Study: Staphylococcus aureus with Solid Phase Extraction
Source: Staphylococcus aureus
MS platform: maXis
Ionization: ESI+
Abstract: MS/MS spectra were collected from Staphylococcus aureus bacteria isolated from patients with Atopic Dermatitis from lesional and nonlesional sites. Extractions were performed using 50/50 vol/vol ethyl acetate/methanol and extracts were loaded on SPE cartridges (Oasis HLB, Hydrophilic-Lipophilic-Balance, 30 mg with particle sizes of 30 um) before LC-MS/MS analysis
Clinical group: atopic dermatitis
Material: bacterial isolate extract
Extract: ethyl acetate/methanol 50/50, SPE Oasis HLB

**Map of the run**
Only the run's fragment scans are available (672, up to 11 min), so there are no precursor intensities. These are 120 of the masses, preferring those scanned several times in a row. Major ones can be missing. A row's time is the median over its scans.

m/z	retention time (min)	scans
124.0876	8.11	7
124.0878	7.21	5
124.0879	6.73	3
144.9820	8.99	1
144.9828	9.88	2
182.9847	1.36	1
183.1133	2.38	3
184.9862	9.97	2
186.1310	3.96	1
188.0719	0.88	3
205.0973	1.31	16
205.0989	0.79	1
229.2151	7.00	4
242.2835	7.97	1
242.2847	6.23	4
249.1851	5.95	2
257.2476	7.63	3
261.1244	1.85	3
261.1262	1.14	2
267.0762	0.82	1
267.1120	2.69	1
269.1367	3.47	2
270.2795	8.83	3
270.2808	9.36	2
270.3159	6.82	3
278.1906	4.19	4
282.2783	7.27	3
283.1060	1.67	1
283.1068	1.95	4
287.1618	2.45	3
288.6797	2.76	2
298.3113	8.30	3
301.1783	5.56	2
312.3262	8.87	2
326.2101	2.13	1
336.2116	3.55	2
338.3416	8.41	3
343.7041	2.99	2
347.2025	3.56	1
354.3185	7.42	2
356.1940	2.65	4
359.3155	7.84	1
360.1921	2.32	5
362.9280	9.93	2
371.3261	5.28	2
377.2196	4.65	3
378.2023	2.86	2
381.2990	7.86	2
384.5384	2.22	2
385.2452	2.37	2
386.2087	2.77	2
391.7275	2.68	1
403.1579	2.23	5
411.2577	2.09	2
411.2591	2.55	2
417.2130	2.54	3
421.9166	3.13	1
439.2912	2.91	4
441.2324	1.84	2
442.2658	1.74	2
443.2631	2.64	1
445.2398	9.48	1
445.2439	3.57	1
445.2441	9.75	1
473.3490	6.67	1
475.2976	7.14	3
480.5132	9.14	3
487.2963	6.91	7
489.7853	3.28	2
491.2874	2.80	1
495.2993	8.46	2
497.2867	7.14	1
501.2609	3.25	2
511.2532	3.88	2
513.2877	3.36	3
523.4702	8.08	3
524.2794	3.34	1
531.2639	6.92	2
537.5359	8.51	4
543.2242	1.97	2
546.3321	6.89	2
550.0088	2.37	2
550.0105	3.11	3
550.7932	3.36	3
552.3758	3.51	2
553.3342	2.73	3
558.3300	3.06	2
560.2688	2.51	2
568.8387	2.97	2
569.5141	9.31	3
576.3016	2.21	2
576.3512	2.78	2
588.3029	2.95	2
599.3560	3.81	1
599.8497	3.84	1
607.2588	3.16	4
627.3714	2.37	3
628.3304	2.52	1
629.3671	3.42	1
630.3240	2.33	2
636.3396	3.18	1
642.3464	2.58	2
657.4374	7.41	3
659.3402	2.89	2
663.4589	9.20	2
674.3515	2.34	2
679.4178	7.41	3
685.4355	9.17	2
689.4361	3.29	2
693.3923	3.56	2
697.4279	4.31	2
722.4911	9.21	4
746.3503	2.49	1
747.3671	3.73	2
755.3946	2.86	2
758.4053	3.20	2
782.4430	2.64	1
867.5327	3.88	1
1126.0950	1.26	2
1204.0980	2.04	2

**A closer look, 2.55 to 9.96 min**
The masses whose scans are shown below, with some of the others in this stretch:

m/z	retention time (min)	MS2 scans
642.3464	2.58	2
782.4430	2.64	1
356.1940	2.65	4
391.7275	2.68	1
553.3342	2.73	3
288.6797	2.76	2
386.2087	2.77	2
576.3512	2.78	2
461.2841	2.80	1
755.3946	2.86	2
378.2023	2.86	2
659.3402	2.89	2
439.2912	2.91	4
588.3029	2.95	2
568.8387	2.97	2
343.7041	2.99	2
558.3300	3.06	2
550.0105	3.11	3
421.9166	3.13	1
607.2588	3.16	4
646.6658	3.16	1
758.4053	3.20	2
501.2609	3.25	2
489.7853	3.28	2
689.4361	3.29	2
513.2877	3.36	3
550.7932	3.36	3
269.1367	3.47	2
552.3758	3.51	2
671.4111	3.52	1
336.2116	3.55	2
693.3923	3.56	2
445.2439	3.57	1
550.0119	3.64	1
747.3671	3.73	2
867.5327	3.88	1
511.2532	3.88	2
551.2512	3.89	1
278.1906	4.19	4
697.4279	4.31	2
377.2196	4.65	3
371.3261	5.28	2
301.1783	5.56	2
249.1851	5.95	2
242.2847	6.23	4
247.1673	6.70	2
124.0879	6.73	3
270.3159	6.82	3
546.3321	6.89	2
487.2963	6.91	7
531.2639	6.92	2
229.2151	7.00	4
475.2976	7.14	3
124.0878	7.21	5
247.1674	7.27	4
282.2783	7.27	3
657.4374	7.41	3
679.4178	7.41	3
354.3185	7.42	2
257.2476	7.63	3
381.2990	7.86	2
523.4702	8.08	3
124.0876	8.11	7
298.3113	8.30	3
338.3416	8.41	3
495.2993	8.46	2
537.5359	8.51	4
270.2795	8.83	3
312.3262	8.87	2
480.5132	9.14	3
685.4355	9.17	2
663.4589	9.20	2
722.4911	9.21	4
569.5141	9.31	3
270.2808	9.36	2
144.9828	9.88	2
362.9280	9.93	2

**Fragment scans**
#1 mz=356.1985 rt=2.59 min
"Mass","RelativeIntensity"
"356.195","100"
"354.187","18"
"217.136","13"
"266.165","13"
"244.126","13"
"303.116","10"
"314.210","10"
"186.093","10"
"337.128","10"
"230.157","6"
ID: Tentative formulas, best first: C17H30N3O3S+, score 0.17.

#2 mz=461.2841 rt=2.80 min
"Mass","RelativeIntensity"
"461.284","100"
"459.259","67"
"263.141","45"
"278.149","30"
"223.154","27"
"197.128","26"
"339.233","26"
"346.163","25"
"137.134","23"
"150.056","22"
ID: By mass alone: 137.134 C10H17+.

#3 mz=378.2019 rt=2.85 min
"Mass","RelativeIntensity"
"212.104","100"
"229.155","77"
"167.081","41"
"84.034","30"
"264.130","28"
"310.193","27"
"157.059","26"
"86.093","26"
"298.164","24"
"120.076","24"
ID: Tentative composition C19H28N3O5+. The call may need more than this one scan.
Candidates for C19H27N3O5 [M+H]+, with the chance of each: Tyr-Pro-Val, CC(C)C(NC(=O)C1CCCN1C(=O)C(N)Cc1ccc(O)cc1)C(=O)O: 0.40; none of these: 0.60
Annotated peaks: 120.076: C3H10N3O2+; 157.059: C6H9N2O3+; 167.081: C8H11N2O2+; 298.164: C15H24NO5+ loss of C4H4N2

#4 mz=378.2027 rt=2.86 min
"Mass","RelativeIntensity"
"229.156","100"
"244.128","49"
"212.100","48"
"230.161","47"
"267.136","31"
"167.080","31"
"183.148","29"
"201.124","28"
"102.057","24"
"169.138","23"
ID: Unassigned.

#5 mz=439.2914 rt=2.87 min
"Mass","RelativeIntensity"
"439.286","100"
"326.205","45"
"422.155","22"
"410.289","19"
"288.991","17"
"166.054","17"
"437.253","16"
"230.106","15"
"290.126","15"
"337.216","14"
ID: Ion C22H39N4O5+, likely [M+H]+ of C22H38N4O5; structure open. Likely class: Polypeptides. A better scan would help confirm this.
Annotated peaks: 326.205: C16H28N3O4+; 439.286: precursor

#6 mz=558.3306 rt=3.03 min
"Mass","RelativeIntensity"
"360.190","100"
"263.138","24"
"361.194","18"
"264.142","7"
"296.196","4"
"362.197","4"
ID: Tentatively CC(C)C(N)C(=O)NC(C(=O)N1CCCC1C(=O)N1CCCC1C(=O)NC(Cc1ccccc1)C(=O)O)C(C)C or a related isomer (C29H43N5O6, [M+H]+). Likely class: Polypeptides.
Annotated peaks: 263.138: C14H19N2O3+; 296.196: C15H26N3O3+

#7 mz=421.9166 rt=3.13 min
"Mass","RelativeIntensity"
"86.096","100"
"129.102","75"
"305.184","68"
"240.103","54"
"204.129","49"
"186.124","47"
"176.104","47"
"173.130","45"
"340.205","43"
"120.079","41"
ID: By mass alone: 86.096 C5H12N+.

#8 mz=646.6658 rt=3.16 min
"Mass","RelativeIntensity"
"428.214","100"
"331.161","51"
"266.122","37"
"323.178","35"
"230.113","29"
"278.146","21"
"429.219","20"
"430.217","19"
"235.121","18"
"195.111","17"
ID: Unassigned.

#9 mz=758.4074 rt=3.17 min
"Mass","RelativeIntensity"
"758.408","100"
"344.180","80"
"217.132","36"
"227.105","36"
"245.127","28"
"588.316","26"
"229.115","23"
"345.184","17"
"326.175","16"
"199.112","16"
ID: Ion C37H56N7O10+, likely [M+H]+ of C37H55N7O10; structure open. Likely class: Carboxylic acids and derivatives. A better scan would help confirm this.
Candidates for C37H55N7O10 [M+H]+, with the chance of each: CC(NC(=O)C(N)C(C)C)C(=O)N1CCCC1C(=O)NC(Cc1ccccc1)C(=O)N1CCCC1C(=O)NC(CCC(=O)O)C(=O)NC(C(=O)O)C(C)C (in silico): 0.18; none of these: 0.82
Annotated peaks: 199.112: C14H15O+; 217.132: C13H17N2O+; 229.115: C5H17N4O6+; 245.127: C14H17N2O2+; 758.408: precursor

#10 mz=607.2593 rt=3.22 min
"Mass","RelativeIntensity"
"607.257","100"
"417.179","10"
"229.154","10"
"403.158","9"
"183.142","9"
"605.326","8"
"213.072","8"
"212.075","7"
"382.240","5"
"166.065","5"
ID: No confident match or formula.

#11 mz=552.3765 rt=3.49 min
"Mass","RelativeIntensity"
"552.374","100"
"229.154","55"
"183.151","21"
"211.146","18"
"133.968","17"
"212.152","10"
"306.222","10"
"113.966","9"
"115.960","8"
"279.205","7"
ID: Tentative composition C28H50N5O6+.
Candidates for C28H49N5O6 [M+H]+, with the chance of each: CCC(C)C(N)C(=O)N1CCCC1C(=O)NC(C(=O)N1CCCC1C(=O)NC(C(=O)O)C(C)CC)C(C)CC (in silico): 0.15; none of these: 0.85
Annotated peaks: 211.146: C16H19+; 229.154: C11H21N2O3+; 552.374: precursor

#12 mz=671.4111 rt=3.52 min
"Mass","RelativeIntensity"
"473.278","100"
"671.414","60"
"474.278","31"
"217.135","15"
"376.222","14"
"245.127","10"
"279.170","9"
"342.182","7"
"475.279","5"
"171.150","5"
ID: Tentatively CC(C)CC(NC(=O)C(Cc1ccccc1)NC(=O)C1CCCN1C(=O)C1CCCN1C(=O)C(NC(=O)C(N)C(C)C)C(C)C)C(=O)O or a related isomer (C35H54N6O7, [M+H]+). Likely class: Polypeptides.
Annotated peaks: 171.150: C9H19N2O+; 217.135: C13H17N2O+; 245.127: C14H17N2O2+; 473.278: C25H37N4O5+; 671.414: precursor

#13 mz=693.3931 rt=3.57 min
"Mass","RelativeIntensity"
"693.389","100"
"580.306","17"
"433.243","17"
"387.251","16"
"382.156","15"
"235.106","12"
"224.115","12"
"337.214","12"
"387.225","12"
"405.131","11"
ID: Appears at about the same time as scan 12, and together they fit one molecule, C35H54N6O7, as [M+H]+ there and [M+Na]+ here. That would make the ion C35H54N6NaO7+.

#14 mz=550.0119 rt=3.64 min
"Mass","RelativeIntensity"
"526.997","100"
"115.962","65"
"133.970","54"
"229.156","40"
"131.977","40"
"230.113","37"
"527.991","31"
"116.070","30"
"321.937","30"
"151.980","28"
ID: By mass alone: 116.070 C5H10NO2+.

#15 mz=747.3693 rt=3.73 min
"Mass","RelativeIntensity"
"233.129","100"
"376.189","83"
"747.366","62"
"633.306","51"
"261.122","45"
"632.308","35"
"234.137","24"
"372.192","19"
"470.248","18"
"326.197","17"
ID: Ion C39H51N6O9+, likely [M+H]+ of C39H50N6O9; structure open. Likely class: Polypeptides. A better scan would help confirm this.
Annotated peaks: 233.129: C13H17N2O2+; 234.137: C11H16N5O+; 261.122: C14H17N2O3+; 632.308: C34H42N5O7+; 747.366: precursor

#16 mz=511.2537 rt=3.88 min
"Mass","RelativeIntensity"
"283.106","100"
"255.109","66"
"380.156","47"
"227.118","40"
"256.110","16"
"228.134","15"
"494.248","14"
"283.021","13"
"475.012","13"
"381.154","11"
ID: Tentative composition C27H35N4O6+.
Annotated peaks: 227.118: C14H15N2O+; 228.134: C10H18N3O3+; 283.106: C16H15N2O3+; 380.156: C21H22N3O4+; 381.154: C20H21N4O4+

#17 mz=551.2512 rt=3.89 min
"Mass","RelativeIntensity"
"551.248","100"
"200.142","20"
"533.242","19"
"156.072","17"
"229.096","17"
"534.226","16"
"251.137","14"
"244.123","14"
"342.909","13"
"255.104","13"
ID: Precursor loses NH3 to 534.226, H2O to 533.242. Tentative formulas, best first: C26H39N4O7S+, score 0.32.

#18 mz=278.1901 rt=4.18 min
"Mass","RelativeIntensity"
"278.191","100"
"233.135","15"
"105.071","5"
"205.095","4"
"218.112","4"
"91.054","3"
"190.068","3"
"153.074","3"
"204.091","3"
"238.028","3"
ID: The ion is C20H24N+. A better scan would help confirm this.

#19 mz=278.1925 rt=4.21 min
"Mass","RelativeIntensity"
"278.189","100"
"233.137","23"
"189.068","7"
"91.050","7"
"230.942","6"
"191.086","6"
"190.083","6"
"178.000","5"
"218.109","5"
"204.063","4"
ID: The ion is C20H24N+. A better scan would help confirm this.

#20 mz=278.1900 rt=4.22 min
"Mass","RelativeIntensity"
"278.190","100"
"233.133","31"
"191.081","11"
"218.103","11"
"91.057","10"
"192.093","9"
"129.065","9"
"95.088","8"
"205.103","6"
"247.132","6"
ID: The ion is C20H24N+.

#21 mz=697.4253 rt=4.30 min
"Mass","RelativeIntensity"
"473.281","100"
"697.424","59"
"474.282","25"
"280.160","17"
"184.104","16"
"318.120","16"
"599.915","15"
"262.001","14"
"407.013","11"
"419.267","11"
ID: Ion C37H57N6O7+, likely [M+H]+ of C37H56N6O7; structure open. Likely class: Polypeptides. A better scan would help confirm this.
Annotated peaks: 280.160: C9H22N5O5+; 697.424: precursor

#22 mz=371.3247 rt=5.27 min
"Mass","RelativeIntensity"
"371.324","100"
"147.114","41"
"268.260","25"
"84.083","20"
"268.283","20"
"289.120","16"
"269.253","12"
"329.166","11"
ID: The ion is C21H43N2O3+. A better scan would help confirm this.

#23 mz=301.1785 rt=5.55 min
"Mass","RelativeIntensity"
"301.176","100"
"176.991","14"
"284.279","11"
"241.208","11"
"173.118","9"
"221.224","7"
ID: Tentative composition C19H25O3+.

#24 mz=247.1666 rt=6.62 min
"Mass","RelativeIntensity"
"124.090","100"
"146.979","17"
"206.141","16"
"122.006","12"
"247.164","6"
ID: Tentative composition C12H19N6+. A better scan would help confirm this. Much of the strong signal is not assigned to this ion.

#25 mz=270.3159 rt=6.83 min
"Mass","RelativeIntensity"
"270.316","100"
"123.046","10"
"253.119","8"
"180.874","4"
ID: Tentative composition C18H40N+.

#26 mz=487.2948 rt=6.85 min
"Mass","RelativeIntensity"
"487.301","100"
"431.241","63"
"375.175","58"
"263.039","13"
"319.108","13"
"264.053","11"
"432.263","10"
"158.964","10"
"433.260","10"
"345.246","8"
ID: Tentative composition C29H44O4P+. A better scan would help confirm this.

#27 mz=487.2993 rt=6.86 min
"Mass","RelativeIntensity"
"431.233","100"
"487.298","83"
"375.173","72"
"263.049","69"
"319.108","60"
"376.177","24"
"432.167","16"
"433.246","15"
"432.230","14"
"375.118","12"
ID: Tentatively CC(C)(C)c1cc2c(c(C(C)(C)C)c1)OP(=O)(O)Oc1c(cc(C(C)(C)C)cc1C(C)(C)C)C2 (C29H43O4P, [M+H]+). Likely class: Organic phosphoric acids and derivatives.
Candidates for C29H43O4P [M+H]+, with the chance of each: CC(C)(C)c1cc2c(c(C(C)(C)C)c1)OP(=O)(O)Oc1c(cc(C(C)(C)C)cc1C(C)(C)C)C2: 0.55; COP1(=O)Oc2c(cc(C(C)(C)C)cc2C(C)(C)C)-c2cc(C(C)(C)C)cc(C(C)(C)C)c2O1: 0.03; CC(C)(C)c1cc(C(C)(C)C)c2cc1Cc1cc(c(C(C)(C)C)cc1C(C)(C)C)OP(=O)(O)O2: 0.03; none of these: 0.39
Annotated peaks: 319.108: C17H20O4P+; 375.173: C21H28O4P+; 431.233: C25H36O4P+ loss of C4H8; 433.246: C25H38O4P+ loss of C4H6; 487.298: precursor

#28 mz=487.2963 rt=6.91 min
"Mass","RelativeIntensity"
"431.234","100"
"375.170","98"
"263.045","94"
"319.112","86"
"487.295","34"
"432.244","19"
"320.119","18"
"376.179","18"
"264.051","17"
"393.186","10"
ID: Tentatively CC(C)(C)c1cc2c(c(C(C)(C)C)c1)OP(=O)(O)Oc1c(cc(C(C)(C)C)cc1C(C)(C)C)C2 (C29H43O4P, [M+H]+). Likely class: Organic phosphoric acids and derivatives.
Candidates for C29H43O4P [M+H]+, with the chance of each: CC(C)(C)c1cc2c(c(C(C)(C)C)c1)OP(=O)(O)Oc1c(cc(C(C)(C)C)cc1C(C)(C)C)C2: 0.55; COP1(=O)Oc2c(cc(C(C)(C)C)cc2C(C)(C)C)-c2cc(C(C)(C)C)cc(C(C)(C)C)c2O1: 0.03; CC(C)(C)c1cc(C(C)(C)C)c2cc1Cc1cc(c(C(C)(C)C)cc1C(C)(C)C)OP(=O)(O)O2: 0.03; none of these: 0.39
Annotated peaks: 319.112: C17H20O4P+; 375.170: C21H28O4P+; 431.234: C25H36O4P+ loss of C4H8; 487.295: precursor

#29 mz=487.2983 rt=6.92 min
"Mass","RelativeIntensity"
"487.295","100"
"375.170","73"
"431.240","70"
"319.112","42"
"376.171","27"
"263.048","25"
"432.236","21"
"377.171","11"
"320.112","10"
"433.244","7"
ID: Tentative composition C29H44O4P+. A better scan would help confirm this.

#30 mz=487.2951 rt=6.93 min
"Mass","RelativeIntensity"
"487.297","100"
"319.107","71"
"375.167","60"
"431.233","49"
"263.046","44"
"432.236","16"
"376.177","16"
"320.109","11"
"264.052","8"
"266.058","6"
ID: Tentatively CC(C)(C)c1cc2c(c(C(C)(C)C)c1)OP(=O)(O)Oc1c(cc(C(C)(C)C)cc1C(C)(C)C)C2 (C29H43O4P, [M+H]+). Likely class: Organic phosphoric acids and derivatives.
Candidates for C29H43O4P [M+H]+, with the chance of each: CC(C)(C)c1cc2c(c(C(C)(C)C)c1)OP(=O)(O)Oc1c(cc(C(C)(C)C)cc1C(C)(C)C)C2: 0.51; CC(C)(C)c1ccc2c(C(C)(C)C)c1Cc1c(C(C)(C)C)ccc(c1C(C)(C)C)OP(=O)(O)O2: 0.04; COP1(=O)Oc2c(cc(C(C)(C)C)cc2C(C)(C)C)-c2cc(C(C)(C)C)cc(C(C)(C)C)c2O1: 0.04; CC(C)(C)c1cc2c(c(C(C)(C)C)c1)Cc1c(cc(C(C)(C)C)cc1C(C)(C)C)OP(=O)(O)O2: 0.04; none of these: 0.37
Annotated peaks: 319.107: C17H20O4P+; 375.167: C21H28O4P+; 431.233: C25H36O4P+ loss of C4H8; 487.297: precursor

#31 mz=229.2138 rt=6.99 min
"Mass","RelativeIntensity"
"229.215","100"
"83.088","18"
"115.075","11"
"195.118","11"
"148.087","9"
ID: The ion is C14H29O2+. A better scan would help confirm this.

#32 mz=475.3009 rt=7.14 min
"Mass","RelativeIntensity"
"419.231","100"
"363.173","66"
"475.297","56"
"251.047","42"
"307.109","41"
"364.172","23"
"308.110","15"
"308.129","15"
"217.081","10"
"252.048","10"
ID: Ion C28H44O4P+, likely [M+H]+ of C28H43O4P; structure open. Likely class: Organic phosphoric acids and derivatives.
Annotated peaks: 307.109: C16H20O4P+; 363.173: C20H28O4P+; 419.231: C24H36O4P+ loss of C4H8; 475.297: precursor

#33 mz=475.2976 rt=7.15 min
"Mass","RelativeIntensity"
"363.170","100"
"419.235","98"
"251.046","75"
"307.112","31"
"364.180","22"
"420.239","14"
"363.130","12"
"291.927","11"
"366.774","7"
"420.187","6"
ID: Tentatively bis(2,4-ditert-butylphenyl) hydrogen phosphate, CC(C)(C)c1ccc(OP(=O)(O)Oc2ccc(C(C)(C)C)cc2C(C)(C)C)c(C(C)(C)C)c1 (C28H43O4P, [M+H]+). Likely class: Organic phosphoric acids and derivatives.
Candidates for C28H43O4P [M+H]+, with the chance of each: bis(2,4-ditert-butylphenyl) hydrogen phosphate, CC(C)(C)c1ccc(OP(=O)(O)Oc2ccc(C(C)(C)C)cc2C(C)(C)C)c(C(C)(C)C)c1: 0.56; none of these: 0.44
Annotated peaks: 363.170: C20H28O4P+; 419.235: C24H36O4P+ loss of C4H8

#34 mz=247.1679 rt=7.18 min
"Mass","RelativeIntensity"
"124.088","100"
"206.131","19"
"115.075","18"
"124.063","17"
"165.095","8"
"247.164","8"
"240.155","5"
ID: Tentative composition C12H19N6+. A better scan would help confirm this.

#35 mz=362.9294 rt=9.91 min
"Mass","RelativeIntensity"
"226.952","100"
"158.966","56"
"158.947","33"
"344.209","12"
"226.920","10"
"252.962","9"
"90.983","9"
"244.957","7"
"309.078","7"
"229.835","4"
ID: Likely salt cluster ion.

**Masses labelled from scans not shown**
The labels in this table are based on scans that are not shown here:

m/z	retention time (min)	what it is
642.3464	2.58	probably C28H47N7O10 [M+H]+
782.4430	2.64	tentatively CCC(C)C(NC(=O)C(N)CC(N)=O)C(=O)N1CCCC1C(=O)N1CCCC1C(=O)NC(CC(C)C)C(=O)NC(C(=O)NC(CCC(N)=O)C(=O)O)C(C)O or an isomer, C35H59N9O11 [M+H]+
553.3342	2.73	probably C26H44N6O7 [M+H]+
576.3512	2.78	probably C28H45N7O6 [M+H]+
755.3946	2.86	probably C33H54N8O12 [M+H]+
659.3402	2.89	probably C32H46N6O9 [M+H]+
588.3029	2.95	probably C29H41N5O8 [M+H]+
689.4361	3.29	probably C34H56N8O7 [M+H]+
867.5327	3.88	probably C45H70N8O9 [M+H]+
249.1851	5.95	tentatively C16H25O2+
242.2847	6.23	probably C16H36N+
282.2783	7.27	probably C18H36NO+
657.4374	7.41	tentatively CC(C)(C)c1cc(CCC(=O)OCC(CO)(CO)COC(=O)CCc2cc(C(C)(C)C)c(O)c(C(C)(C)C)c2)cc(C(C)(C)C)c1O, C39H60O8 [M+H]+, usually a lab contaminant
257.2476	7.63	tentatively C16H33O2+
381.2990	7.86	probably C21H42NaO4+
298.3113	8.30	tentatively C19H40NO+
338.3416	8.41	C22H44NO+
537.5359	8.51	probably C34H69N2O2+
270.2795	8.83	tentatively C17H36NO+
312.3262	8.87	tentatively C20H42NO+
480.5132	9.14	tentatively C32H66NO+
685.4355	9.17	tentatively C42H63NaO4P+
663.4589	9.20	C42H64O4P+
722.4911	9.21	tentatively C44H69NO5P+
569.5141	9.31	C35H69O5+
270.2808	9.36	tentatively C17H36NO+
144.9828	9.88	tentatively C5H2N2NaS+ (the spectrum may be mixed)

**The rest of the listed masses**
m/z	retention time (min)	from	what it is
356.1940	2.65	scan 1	unlabelled
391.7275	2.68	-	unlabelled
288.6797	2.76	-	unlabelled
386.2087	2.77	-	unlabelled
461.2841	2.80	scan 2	unlabelled
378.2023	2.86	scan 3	tentatively C19H28N3O5+
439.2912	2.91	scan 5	probably C22H38N4O5 [M+H]+
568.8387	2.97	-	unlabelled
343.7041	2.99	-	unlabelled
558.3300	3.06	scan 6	tentatively CC(C)C(N)C(=O)NC(C(=O)N1CCCC1C(=O)N1CCCC1C(=O)NC(Cc1ccccc1)C(=O)O)C(C)C or an isomer, C29H43N5O6 [M+H]+
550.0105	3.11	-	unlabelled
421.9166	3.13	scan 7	unlabelled
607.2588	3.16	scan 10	unlabelled
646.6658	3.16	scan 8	unlabelled
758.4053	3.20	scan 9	probably C37H55N7O10 [M+H]+
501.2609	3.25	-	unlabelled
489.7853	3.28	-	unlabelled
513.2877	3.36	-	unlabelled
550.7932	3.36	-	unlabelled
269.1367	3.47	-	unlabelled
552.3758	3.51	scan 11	tentatively C28H50N5O6+
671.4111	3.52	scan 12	tentatively CC(C)CC(NC(=O)C(Cc1ccccc1)NC(=O)C1CCCN1C(=O)C1CCCN1C(=O)C(NC(=O)C(N)C(C)C)C(C)C)C(=O)O or an isomer, C35H54N6O7 [M+H]+
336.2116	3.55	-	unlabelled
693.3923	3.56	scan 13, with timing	probably [M+Na]+ of the molecule that gives 671.4111 (C35H54N6O7)
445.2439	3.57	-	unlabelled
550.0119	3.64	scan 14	unlabelled
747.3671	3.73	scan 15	probably C39H50N6O9 [M+H]+
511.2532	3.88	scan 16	tentatively C27H35N4O6+
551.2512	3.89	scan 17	unlabelled
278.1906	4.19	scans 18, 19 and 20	probably C20H24N+
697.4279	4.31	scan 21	probably C37H56N6O7 [M+H]+
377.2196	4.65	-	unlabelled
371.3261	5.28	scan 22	probably C21H43N2O3+
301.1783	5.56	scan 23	tentatively C19H25O3+
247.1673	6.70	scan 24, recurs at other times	tentatively C12H19N6+ (the spectrum may be mixed) (perhaps background, or a peak's tail)
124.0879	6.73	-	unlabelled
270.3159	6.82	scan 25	tentatively C18H40N+
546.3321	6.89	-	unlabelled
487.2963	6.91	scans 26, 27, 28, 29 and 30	tentatively CC(C)(C)c1cc2c(c(C(C)(C)C)c1)OP(=O)(O)Oc1c(cc(C(C)(C)C)cc1C(C)(C)C)C2, C29H43O4P [M+H]+, usually a lab contaminant
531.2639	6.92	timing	probably [M+2Na-H]+ of the molecule that gives 487.2963 (C29H43O4P), usually a lab contaminant
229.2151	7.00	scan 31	probably C14H29O2+
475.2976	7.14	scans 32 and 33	tentatively bis(2,4-ditert-butylphenyl) hydrogen phosphate, C28H43O4P [M+H]+, usually a lab contaminant
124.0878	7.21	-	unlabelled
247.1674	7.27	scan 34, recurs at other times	tentatively C12H19N6+ (perhaps background, or a peak's tail)
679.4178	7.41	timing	probably [M+Na]+ of the molecule that gives 657.4374 (C39H60O8), usually a lab contaminant
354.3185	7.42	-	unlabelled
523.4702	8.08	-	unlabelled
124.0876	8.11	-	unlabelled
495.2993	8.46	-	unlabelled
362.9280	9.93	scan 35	probably a salt cluster ion

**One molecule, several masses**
- At 3.52 min, 2 masses probably come from one molecule, tentatively CC(C)CC(NC(=O)C(Cc1ccccc1)NC(=O)C1CCCN1C(=O)C1CCCN1C(=O)C(NC(=O)C(N)C(C)C)C(C)C)C(=O)O or an isomer (C35H54N6O7): 671.4111 [M+H]+ and 693.3923 [M+Na]+.
- At 6.91 min, 2 masses probably come from one molecule, tentatively CC(C)(C)c1cc2c(c(C(C)(C)C)c1)OP(=O)(O)Oc1c(cc(C(C)(C)C)cc1C(C)(C)C)C2 (C29H43O4P), usually a lab contaminant: 487.2963 [M+H]+ and 531.2639 [M+2Na-H]+.
- At 7.41 min, 2 masses probably come from one molecule, tentatively CC(C)(C)c1cc(CCC(=O)OCC(CO)(CO)COC(=O)CCc2cc(C(C)(C)C)c(O)c(C(C)(C)C)c2)cc(C(C)(C)C)c1O (C39H60O8), usually a lab contaminant: 657.4374 [M+H]+ and 679.4178 [M+Na]+.